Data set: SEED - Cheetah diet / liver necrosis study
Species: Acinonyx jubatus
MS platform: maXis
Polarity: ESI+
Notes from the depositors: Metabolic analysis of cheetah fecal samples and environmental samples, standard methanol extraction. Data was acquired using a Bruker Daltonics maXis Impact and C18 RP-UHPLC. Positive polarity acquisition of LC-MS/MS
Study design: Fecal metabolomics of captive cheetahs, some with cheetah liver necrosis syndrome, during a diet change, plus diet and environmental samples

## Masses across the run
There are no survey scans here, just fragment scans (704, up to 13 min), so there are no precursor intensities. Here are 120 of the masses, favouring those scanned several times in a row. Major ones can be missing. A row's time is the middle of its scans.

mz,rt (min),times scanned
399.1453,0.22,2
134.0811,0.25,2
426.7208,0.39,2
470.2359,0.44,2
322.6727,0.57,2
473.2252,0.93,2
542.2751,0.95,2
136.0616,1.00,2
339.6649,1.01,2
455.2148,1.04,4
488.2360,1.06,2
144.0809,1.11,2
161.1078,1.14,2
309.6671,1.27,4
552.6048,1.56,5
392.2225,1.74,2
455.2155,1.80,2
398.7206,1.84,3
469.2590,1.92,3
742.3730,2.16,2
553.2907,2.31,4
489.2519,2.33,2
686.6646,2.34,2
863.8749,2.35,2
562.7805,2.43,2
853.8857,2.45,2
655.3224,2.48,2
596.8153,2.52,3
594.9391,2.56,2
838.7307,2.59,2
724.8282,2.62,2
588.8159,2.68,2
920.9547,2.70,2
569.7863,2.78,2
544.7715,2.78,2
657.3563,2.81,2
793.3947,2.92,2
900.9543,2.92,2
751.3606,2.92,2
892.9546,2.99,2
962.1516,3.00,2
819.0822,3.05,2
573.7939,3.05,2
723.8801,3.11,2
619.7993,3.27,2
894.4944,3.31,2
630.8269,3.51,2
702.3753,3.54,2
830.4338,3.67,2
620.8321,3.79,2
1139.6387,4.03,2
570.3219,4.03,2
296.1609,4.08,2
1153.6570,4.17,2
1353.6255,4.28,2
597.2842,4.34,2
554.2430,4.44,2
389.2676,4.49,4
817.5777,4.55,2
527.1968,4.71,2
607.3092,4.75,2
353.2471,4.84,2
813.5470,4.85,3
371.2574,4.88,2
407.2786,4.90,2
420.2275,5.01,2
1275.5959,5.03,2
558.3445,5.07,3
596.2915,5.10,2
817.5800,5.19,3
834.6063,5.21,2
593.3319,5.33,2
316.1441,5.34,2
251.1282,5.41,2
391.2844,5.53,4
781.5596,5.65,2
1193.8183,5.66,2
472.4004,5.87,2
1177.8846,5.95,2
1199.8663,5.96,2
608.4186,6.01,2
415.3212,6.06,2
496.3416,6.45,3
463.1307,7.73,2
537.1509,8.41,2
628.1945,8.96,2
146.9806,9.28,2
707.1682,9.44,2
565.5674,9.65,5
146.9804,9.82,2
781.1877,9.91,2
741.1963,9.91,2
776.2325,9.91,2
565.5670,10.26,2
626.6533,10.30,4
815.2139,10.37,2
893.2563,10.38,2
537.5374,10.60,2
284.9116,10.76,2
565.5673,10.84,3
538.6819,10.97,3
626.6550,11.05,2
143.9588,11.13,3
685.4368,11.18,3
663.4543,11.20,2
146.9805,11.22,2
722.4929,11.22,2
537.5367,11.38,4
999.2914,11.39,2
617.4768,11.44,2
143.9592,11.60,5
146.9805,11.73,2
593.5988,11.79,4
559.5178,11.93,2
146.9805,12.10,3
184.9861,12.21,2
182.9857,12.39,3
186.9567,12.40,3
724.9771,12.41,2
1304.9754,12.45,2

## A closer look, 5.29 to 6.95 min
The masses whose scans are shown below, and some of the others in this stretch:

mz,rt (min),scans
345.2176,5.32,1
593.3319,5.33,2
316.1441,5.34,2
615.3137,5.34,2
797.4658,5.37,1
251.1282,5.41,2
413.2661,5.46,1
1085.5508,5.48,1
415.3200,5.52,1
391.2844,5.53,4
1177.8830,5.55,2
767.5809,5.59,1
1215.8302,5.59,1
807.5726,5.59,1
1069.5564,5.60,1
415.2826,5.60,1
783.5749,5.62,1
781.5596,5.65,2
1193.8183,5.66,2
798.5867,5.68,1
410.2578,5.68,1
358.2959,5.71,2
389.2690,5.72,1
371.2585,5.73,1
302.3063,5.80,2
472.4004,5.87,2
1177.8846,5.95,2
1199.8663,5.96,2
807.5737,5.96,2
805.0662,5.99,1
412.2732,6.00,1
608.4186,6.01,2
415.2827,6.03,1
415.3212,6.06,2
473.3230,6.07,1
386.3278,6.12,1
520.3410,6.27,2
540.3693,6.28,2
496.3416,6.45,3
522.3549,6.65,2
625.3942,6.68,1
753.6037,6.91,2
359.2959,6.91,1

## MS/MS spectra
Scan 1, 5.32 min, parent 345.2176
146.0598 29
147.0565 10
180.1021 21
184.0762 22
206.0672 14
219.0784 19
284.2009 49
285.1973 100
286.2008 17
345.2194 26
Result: C20H29N2O3+; most likely C20H28N2O3 as [M+H]+. No structure assigned. (p = 0.83).
Assigned peaks: 146.0598 C9H8NO+ | 147.0565 C8H7N2O+ | 180.1021 C10H14NO2+ | 184.0762 C12H10NO+ | 284.2009 C19H26NO+ | 285.1973 C18H25N2O+ | 345.2194 C20H29N2O3+ (precursor)

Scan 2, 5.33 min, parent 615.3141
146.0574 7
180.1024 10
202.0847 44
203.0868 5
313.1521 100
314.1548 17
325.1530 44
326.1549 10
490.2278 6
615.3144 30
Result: [M+Na]+ of C33H44N4O6; best candidate, uncertain: Urobilinogen, CCC1=C(C)C(Cc2[nH]c(Cc3[nH]c(CC4NC(=O)C(C)=C4CC)c(C)c3CCC(=O)O)c(CCC(=O)O)c2C)NC1=O. (p = 0.56).
Structure candidates for C33H44N4O6 [M+Na]+, most likely first: Urobilinogen, CCC1=C(C)C(Cc2[nH]c(Cc3[nH]c(CC4NC(=O)C(C)=C4CC)c(C)c3CCC(=O)O)c(CCC(=O)O)c2C)NC1=O (56%) | CCC1=C(C)C(Cc2[nH]c(Cc3[nH]c(CC4NC(=O)C(CC)=C4C)c(C)c3CCC(=O)O)c(CCC(=O)O)c2C)NC1=O (16%) | not listed (28%)
Assigned peaks: 146.0574 C7H9NNaO+ | 180.1024 C10H14NO2+ | 615.3144 C33H44N4NaO6+ (precursor)

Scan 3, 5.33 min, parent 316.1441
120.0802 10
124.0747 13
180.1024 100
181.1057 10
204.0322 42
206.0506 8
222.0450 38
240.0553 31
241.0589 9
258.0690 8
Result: Probably not a sample metabolite as such: calcium adduct ion, CaC13H26NO5+. (p = 0.51)

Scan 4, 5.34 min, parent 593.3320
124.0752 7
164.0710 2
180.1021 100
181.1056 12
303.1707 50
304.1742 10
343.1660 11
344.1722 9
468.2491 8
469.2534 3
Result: Elutes with scan 2, and the two masses fit one molecule, C33H44N4O6, as [M+Na]+ there and [M+H]+ here. [M+H]+ of C33H44N4O6; best candidate, uncertain: Urobilinogen, CCC1=C(C)C(Cc2[nH]c(Cc3[nH]c(CC4NC(=O)C(C)=C4CC)c(C)c3CCC(=O)O)c(CCC(=O)O)c2C)NC1=O. (p = 0.65). Likely class: Tetrapyrroles and derivatives.
Structure candidates for C33H44N4O6 [M+H]+, most likely first: Urobilinogen, CCC1=C(C)C(Cc2[nH]c(Cc3[nH]c(CC4NC(=O)C(C)=C4CC)c(C)c3CCC(=O)O)c(CCC(=O)O)c2C)NC1=O (65%) | CCC1=C(C)C(Cc2[nH]c(Cc3[nH]c(CC4NC(=O)C(CC)=C4C)c(C)c3CCC(=O)O)c(CCC(=O)O)c2C)NC1=O (6%) | not listed (29%)
Assigned peaks: 124.0752 C7H10NO+ | 180.1021 C10H14NO2+ | 344.1722 C22H22N3O+

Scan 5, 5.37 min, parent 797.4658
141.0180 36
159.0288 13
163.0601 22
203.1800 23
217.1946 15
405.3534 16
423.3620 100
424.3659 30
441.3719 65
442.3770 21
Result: [M+H]+ of C42H68O14; a weak lead is Soyasaponin III, CC1(C)CC(O)C2(C)CCC3(C)C(=CCC4C5(C)CCC(OC6OC(C(=O)O)C(O)C(O)C6OC6OC(CO)C(O)C(O)C6O)C(C)(CO)C5CCC43C)C2C1 or something close to it. (p = 0.69). Likely class: Prenol lipids.
Assigned peaks: 141.0180 C6H5O4+ | 159.0288 C6H7O5+ | 163.0601 C6H11O5+ | 203.1800 C15H23+ | 217.1946 C16H25+ | 423.3620 C30H47O+ | 441.3719 C30H49O2+

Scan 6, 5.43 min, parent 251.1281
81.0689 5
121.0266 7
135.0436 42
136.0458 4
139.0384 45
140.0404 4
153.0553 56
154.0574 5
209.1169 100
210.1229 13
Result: The ion is C14H19O4+. Possibly formed in the source. (p = 1.00).
Assigned peaks: 81.0689 C6H9+ | 121.0266 C7H5O2+ | 135.0436 C8H7O2+ | 139.0384 C7H7O3+ | 153.0553 C8H9O3+ | 209.1169 C12H17O3+

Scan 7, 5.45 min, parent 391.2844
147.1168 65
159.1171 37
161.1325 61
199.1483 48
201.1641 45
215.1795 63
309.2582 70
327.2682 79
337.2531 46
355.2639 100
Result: 12-Ketolithocholic acid, C24H38O4, [M+H]+, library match (level 2). SMILES CC(CCC(=O)O)C1CCC2C3CCC4CC(O)CCC4(C)C3CC(=O)C12C. Compound class: Lipids and lipid-like molecules > Steroids and steroid derivatives.
Assigned peaks: 147.1168 C11H15+ | 159.1171 C12H15+ | 161.1325 C12H17+ | 199.1483 C15H19+ | 201.1641 C15H21+ | 215.1795 C16H23+ | 309.2582 C23H33+ | 327.2682 C23H35O+ | 337.2531 C24H33O+ | 355.2639 C24H35O2+

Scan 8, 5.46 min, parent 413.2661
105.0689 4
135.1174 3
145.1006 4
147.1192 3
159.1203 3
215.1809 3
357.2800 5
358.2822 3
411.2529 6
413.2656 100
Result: Elutes with scan 7, and the two masses fit one molecule, C24H38O4, as [M+H]+ there and [M+Na]+ here. The ion is then C24H38NaO4+.
Assigned peaks: 135.1174 C10H15+ | 145.1006 C11H13+ | 215.1809 C16H23+ | 413.2656 C24H38NaO4+ (precursor)

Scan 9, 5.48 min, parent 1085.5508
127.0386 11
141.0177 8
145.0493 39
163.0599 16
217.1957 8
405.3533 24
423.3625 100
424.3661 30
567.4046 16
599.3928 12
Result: [M+H]+ of C54H84O22; a weak lead is CC1=C(O)C(=O)CC(OC2CC(C)(C)CC3C4=CCC5C6(C)CCC(OC7OC(C(=O)O)C(O)C(O)C7OC7OC(CO)C(O)C(O)C7OC7OC(CO)C(O)C(O)C7O)C(C)(CO)C6CCC5(C)C4(C)CCC23C)O1 or something close to it. (p = 0.70). Likely class: Prenol lipids.
Assigned peaks: 127.0386 C6H7O3+ | 141.0177 C6H5O4+ | 145.0493 C6H9O4+ | 163.0599 C6H11O5+ | 217.1957 C16H25+ | 423.3625 C30H47O+

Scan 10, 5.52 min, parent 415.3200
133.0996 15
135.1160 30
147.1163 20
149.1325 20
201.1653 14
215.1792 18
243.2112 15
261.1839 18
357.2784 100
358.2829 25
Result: [M+H-2H2O]+ of C27H46O5; a weak lead is CC(CCC(=O)OCCCO)C1CCC2C3CCC4CC(O)CCC4(C)C3CC(O)C12C or something close to it. (p = 0.61). Likely class: Steroids and steroid derivatives.
Structure candidates, most likely first: CC(CCC(=O)OCCCO)C1CCC2C3CCC4CC(O)CCC4(C)C3CC(O)C12C as [M+H-2H2O]+ (31%) | CC(CCC(=O)OCCCO)C1CCC2C3C(O)CC4CC(O)CCC4(C)C3CCC12C as [M+H-2H2O]+ (14%) | C=CCOC(=O)CCC(C)C1CCC2C3CCC4CC(O)CCC4(C)C3CC(O)C12C as [M+H-H2O]+ (7%) | COCCOC(=O)CCC(C)C1CCC2C3CCC4CC(O)CCC4(C)C3CC(O)C12C as [M+H-2H2O]+ (3%) | not listed (45%)
Assigned peaks: 133.0996 C10H13+ | 135.1160 C10H15+ | 147.1163 C11H15+ | 149.1325 C11H17+ | 201.1653 C15H21+ | 215.1792 C16H23+ | 243.2112 C18H27+ | 261.1839 C17H25O2+ | 357.2784 C24H37O2+

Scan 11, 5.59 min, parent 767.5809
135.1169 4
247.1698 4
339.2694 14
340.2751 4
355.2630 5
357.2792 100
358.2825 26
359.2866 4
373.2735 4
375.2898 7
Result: C48H79O7+; most likely C48H78O7 as [M+H]+. No structure assigned. (p = 0.91). Likely class: Steroids and steroid derivatives.
Structure candidates for C48H78O7 [M+H]+, most likely first: CC(CCC(=O)OC1CCC2(C)C(C1)CC(O)C1C2CCC2(C)C(C(C)CCC(=O)O)CCC12)C1CCC2C3C(O)CC4CC(O)CCC4(C)C3CCC12C (12%) | CC(CCC(=O)OC1CCC2(C)C(CCC3C2CC(O)C2(C)C(C(C)CCC(=O)O)CCC32)C1)C1CCC2C3CCC4CC(O)CCC4(C)C3CC(O)C12C (8%) | CC(CCC(=O)O)C1CCC2C3C(O)CC4CC(OC(=O)CCC(C)C5CCC6C7CCC8CC(O)CCC8(C)C7CC(O)C56C)CCC4(C)C3CCC12C (3%) | CC(CCC(=O)OC1CCC2(C)C(C1)CC(O)C1C2CCC2(C)C(C(C)CCC(=O)O)CCC12)C1CCC2C3CC(O)C4CC(O)CCC4(C)C3CCC12C (3%) | CC(CCC(=O)OC1CC2CC(O)CCC2(C)C2CCC3(C)C(C(C)CCC(=O)O)CCC3C12)C1CCC2C3C(O)CC4CC(O)CCC4(C)C3CCC12C (3%) | not listed (71%)
Assigned peaks: 135.1169 C10H15+ | 339.2694 C24H35O+ | 355.2630 C24H35O2+ | 357.2792 C24H37O2+ | 375.2898 C24H39O3+

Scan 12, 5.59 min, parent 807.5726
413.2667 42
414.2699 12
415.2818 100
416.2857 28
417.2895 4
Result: The ion is C48H80NaO8+. (p = 1.00) Likely class: Steroids and steroid derivatives.

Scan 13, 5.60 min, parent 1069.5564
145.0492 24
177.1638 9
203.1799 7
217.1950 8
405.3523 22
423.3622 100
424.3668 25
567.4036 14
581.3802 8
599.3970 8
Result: [M+H]+ of C54H84O21; probably Soyasaponin bg, CC1=C(O)C(=O)CC(OC2CC(C)(C)CC3C4=CCC5C6(C)CCC(OC7OC(C(=O)O)C(O)C(O)C7OC7OC(CO)C(O)C(O)C7OC7OC(C)C(O)C(O)C7O)C(C)(CO)C6CCC5(C)C4(C)CCC23C)O1 or a near isomer. (p = 0.71).
Assigned peaks: 145.0492 C6H9O4+ | 177.1638 C13H21+ | 203.1799 C15H23+ | 217.1950 C16H25+ | 423.3622 C30H47O+

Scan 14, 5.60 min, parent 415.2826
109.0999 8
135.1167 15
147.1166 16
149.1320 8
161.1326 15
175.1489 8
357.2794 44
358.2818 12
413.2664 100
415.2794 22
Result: The ion is C24H40NaO4+.

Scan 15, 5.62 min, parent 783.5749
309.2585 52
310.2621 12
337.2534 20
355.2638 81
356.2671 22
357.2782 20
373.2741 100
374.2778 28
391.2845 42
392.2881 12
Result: Tentative composition C48H79O8+. This scan alone may not settle the call. (p = 0.67).
Structure candidates for C48H78O8 [M+H]+, most likely first: CC(CCC(=O)O)C1CCC2C3C(O)CC4CC(OC(=O)CCC(C)C5CCC6C7C(O)CC8CC(O)CCC8(C)C7CC(O)C56C)CCC4(C)C3CCC12C (24%) | CC(CCC(=O)OC1CCC2(C)C(C1)CC(O)C1C2CC(O)C2(C)C(C(C)CCC(=O)O)CCC12)C1CCC2C3CCC4CC(O)CCC4(C)C3CC(O)C12C (6%) | CC(CCC(=O)OC1CCC2(C)C(C1)CC(O)C1C2CC(O)C2(C)C(C(C)CCC(=O)O)CCC12)C1CCC2C3C(O)CC4CC(O)CCC4(C)C3CCC12C (5%) | not listed (65%)
Assigned peaks: 309.2585 C23H33+ | 355.2638 C24H35O2+ | 357.2782 C24H37O2+ | 373.2741 C24H37O3+ | 391.2845 C24H39O4+

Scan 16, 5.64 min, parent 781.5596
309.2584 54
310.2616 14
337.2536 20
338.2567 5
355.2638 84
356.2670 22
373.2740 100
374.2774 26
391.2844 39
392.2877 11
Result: The ion is C48H77O8+. (p = 1.00).
Assigned peaks: 309.2584 C23H33+ | 355.2638 C24H35O2+ | 373.2740 C24H37O3+ | 391.2844 C24H39O4+

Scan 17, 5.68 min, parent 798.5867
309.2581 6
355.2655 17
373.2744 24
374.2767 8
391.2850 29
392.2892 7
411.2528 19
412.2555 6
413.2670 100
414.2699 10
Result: The ion is C48H80NO8+. Another ion of the same compound would help confirm this. (p = 0.93).
Assigned peaks: 309.2581 C23H33+ | 355.2655 C24H35O2+ | 373.2744 C24H37O3+ | 391.2850 C24H39O4+ | 411.2528 C26H35O4+ | 413.2670 C26H37O4+

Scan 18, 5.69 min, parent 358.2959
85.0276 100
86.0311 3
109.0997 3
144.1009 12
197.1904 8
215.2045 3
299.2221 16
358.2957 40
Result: Lipid: CAR 13:0 (C20H39NO4, [M+H]+).
Assigned peaks: 85.0276 C4H5O2+ | 144.1009 C7H14NO2+ | 197.1904 C13H25O+ | 299.2221 C17H31O4+ | 358.2957 C20H40NO4+ (precursor)

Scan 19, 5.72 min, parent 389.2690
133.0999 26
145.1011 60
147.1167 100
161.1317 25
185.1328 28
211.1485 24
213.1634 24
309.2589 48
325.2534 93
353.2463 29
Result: The ion is C24H37O4+. (p = 1.00).
Assigned peaks: 133.0999 C10H13+ | 145.1011 C11H13+ | 147.1167 C11H15+ | 161.1317 C12H17+ | 185.1328 C14H17+ | 211.1485 C16H19+ | 213.1634 C16H21+ | 309.2589 C23H33+ | 325.2534 C23H33O+ | 353.2463 C24H33O2+

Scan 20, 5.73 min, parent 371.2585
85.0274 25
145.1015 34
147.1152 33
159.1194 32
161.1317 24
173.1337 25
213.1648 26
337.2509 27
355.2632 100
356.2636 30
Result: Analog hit: 6a,12a-Dihydroxylithocholic acid | CC(CCC(=O)O)C1CCC2C3CC(O)C4CC(O)CCC4(C)C3CC(O)C12C | [M+H-2H2O]+ | delta -2.0157 | -H2. 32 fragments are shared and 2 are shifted. That gives C24H35O3+. The formula is firmer than the structure.
Assigned peaks: 145.1015 C11H13+ | 147.1152 C11H15+ | 161.1317 C12H17+ | 173.1337 C13H17+ | 213.1648 C16H21+

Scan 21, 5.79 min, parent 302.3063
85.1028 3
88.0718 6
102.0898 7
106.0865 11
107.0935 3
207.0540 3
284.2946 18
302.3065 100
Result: The ion is C18H40NO2+. (p = 1.00).
Assigned peaks: 284.2946 C18H38NO+ | 302.3065 C18H40NO2+ (precursor)

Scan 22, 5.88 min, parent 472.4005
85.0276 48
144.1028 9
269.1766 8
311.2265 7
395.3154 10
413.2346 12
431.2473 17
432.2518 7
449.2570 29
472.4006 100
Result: [M+H]+ of CAR 20:0;O, C27H53NO5 (rule-based lipid annotation).
Assigned peaks: 85.0276 C4H5O2+ | 144.1028 C7H14NO2+ | 395.3154 C24H43O4+ | 472.4006 C27H54NO5+ (precursor)

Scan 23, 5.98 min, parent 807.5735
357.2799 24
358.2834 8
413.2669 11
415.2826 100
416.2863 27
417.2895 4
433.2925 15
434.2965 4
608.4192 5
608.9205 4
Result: The ion is C48H80NaO8+. (p = 1.00).
Assigned peaks: 357.2799 C24H37O2+

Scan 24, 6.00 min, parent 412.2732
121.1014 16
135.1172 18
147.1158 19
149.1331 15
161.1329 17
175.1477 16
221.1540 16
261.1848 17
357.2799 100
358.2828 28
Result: By mass alone: 149.1331 C11H17+, 135.1172 C10H15+, 121.1014 C9H13+.

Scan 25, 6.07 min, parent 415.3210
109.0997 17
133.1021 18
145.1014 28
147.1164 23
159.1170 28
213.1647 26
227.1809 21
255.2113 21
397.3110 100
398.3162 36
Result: Putatively trihydroxycholestanoic acid (C27H46O5, [M+H-2H2O]+): CC(CCCC(C)C1CCC2C3C(O)CC4CC(O)CCC4(C)C3CC(O)C12C)C(=O)O.
Assigned peaks: 109.0997 C8H13+ | 133.1021 C10H13+ | 145.1014 C11H13+ | 147.1164 C11H15+ | 159.1170 C12H15+ | 213.1647 C16H21+ | 227.1809 C17H23+ | 255.2113 C19H27+ | 397.3110 C27H41O2+

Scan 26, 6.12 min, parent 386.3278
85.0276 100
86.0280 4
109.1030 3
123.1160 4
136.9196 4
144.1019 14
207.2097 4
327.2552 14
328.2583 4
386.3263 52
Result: acylcarnitine; CAR 15:0; C22H43NO4; [M+H]+. The spectrum gives chain length, not branching or attachment site.
Assigned peaks: 85.0276 C4H5O2+ | 144.1019 C7H14NO2+ | 327.2552 C19H35O4+ | 386.3263 C22H44NO4+ (precursor)

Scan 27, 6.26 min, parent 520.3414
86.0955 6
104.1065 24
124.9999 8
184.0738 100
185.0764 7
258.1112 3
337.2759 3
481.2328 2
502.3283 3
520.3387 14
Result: [M+H]+ of LPC 18:2, C26H50NO7P (rule-based lipid annotation).
Assigned peaks: 86.0955 C5H12N+ | 104.1065 C5H14NO+ | 124.9999 C2H6O4P+ | 520.3387 C26H51NO7P+ (precursor)

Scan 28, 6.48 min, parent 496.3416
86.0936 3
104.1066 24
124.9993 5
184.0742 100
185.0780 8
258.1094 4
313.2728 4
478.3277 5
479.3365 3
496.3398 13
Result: LPC 16:0, C24H50NO7P, [M+H]+; lysophosphatidylcholine by its class-specific fragments.
Assigned peaks: 104.1066 C5H14NO+ | 124.9993 C2H6O4P+ | 313.2728 C19H37O3+ | 478.3277 C24H49NO6P+ | 496.3398 C24H51NO7P+ (precursor)

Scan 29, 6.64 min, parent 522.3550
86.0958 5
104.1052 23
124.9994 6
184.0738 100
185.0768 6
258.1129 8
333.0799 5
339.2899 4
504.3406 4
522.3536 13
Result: Level 3: LPC 18:1 | C26H52NO7P | [M+H]+.
Assigned peaks: 86.0958 C5H12N+ | 104.1052 C5H14NO+ | 124.9994 C2H6O4P+ | 504.3406 C26H51NO6P+ | 522.3536 C26H53NO7P+ (precursor)

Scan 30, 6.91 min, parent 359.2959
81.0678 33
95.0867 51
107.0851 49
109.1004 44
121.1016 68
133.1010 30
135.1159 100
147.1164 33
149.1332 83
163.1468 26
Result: The ion is C24H39O2+. (p = 1.00). Likely class: Steroids and steroid derivatives.
Assigned peaks: 81.0678 C6H9+ | 95.0867 C7H11+ | 107.0851 C8H11+ | 109.1004 C8H13+ | 121.1016 C9H13+ | 133.1010 C10H13+ | 135.1159 C10H15+ | 147.1164 C11H15+ | 149.1332 C11H17+ | 163.1468 C12H19+

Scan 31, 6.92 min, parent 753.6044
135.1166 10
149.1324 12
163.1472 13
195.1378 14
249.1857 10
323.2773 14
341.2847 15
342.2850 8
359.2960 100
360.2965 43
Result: The ion is C48H81O6+. (p = 1.00). Likely class: Steroids and steroid derivatives.
Assigned peaks: 135.1166 C10H15+ | 149.1324 C11H17+ | 163.1472 C12H19+ | 195.1378 C12H19O2+ | 249.1857 C16H25O2+ | 341.2847 C24H37O+ | 359.2960 C24H39O2+

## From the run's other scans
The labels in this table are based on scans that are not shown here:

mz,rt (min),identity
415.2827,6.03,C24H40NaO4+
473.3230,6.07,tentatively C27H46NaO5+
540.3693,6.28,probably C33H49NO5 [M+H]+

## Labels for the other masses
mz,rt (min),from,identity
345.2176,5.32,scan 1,probably C20H28N2O3 [M+H]+
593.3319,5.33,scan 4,"tentatively Urobilinogen, C33H44N4O6 [M+H]+"
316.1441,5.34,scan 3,probably a calcium adduct ion
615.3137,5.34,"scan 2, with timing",probably [M+Na]+ of the molecule that gives 593.3319 (tentatively Urobilinogen)
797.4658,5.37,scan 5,"tentatively Soyasaponin III or an isomer, C42H68O14 [M+H]+"
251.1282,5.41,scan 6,C14H19O4+
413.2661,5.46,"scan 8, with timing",probably [M+Na]+ of the molecule that gives 391.2844 (putatively 12-Ketolithocholic acid)
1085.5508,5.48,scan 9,"tentatively CC1=C(O)C(=O)CC(OC2CC(C)(C)CC3C4=CCC5C6(C)CCC(OC7OC(C(=O)O)C(O)C(O)C7OC7OC(CO)C(O)C(O)C7OC7OC(CO)C(O)C(O)C7O)C(C)(CO)C6CCC5(C)C4(C)CCC23C)O1 or an isomer, C54H84O22 [M+H]+"
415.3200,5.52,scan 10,"tentatively CC(CCC(=O)OCCCO)C1CCC2C3CCC4CC(O)CCC4(C)C3CC(O)C12C or an isomer, C27H46O5 [M+H-2H2O]+"
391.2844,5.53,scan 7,"putatively 12-Ketolithocholic acid, C24H38O4 [M+H]+"
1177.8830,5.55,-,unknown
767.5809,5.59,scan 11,probably C48H78O7 [M+H]+
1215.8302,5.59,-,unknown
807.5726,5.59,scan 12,C48H80NaO8+
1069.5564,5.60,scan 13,"likely Soyasaponin bg or an isomer, C54H84O21 [M+H]+"
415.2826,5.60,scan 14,probably C24H40NaO4+
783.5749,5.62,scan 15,tentatively C48H79O8+
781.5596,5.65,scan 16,C48H77O8+
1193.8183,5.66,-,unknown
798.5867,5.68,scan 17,probably C48H80NO8+
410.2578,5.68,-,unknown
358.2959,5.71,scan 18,"CAR 13:0, C20H39NO4 [M+H]+"
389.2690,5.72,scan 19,C24H37O4+
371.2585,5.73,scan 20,C24H35O3+
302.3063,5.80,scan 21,C18H40NO2+
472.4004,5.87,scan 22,"CAR 20:0;O, C27H53NO5 [M+H]+"
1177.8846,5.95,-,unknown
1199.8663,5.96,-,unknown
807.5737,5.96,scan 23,C48H80NaO8+
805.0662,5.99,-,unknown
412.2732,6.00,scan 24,unknown
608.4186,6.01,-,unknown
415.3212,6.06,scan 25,"putatively trihydroxycholestanoic acid, C27H46O5 [M+H-2H2O]+"
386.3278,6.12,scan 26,"CAR 15:0, C22H43NO4 [M+H]+"
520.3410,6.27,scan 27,"LPC 18:2, C26H50NO7P [M+H]+"
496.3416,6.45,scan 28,"LPC 16:0, C24H50NO7P [M+H]+"
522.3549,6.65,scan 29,"LPC 18:1, C26H52NO7P [M+H]+"
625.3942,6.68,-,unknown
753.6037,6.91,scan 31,C48H81O6+
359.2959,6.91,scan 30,C24H39O2+

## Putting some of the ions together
- At 5.33 min, 2 masses probably come from one molecule, tentatively Urobilinogen (C33H44N4O6): 593.3319 [M+H]+ and 615.3137 [M+Na]+.
- At 5.53 min, 2 masses probably come from one molecule, putatively 12-Ketolithocholic acid (C24H38O4): 391.2844 [M+H]+ and 413.2661 [M+Na]+.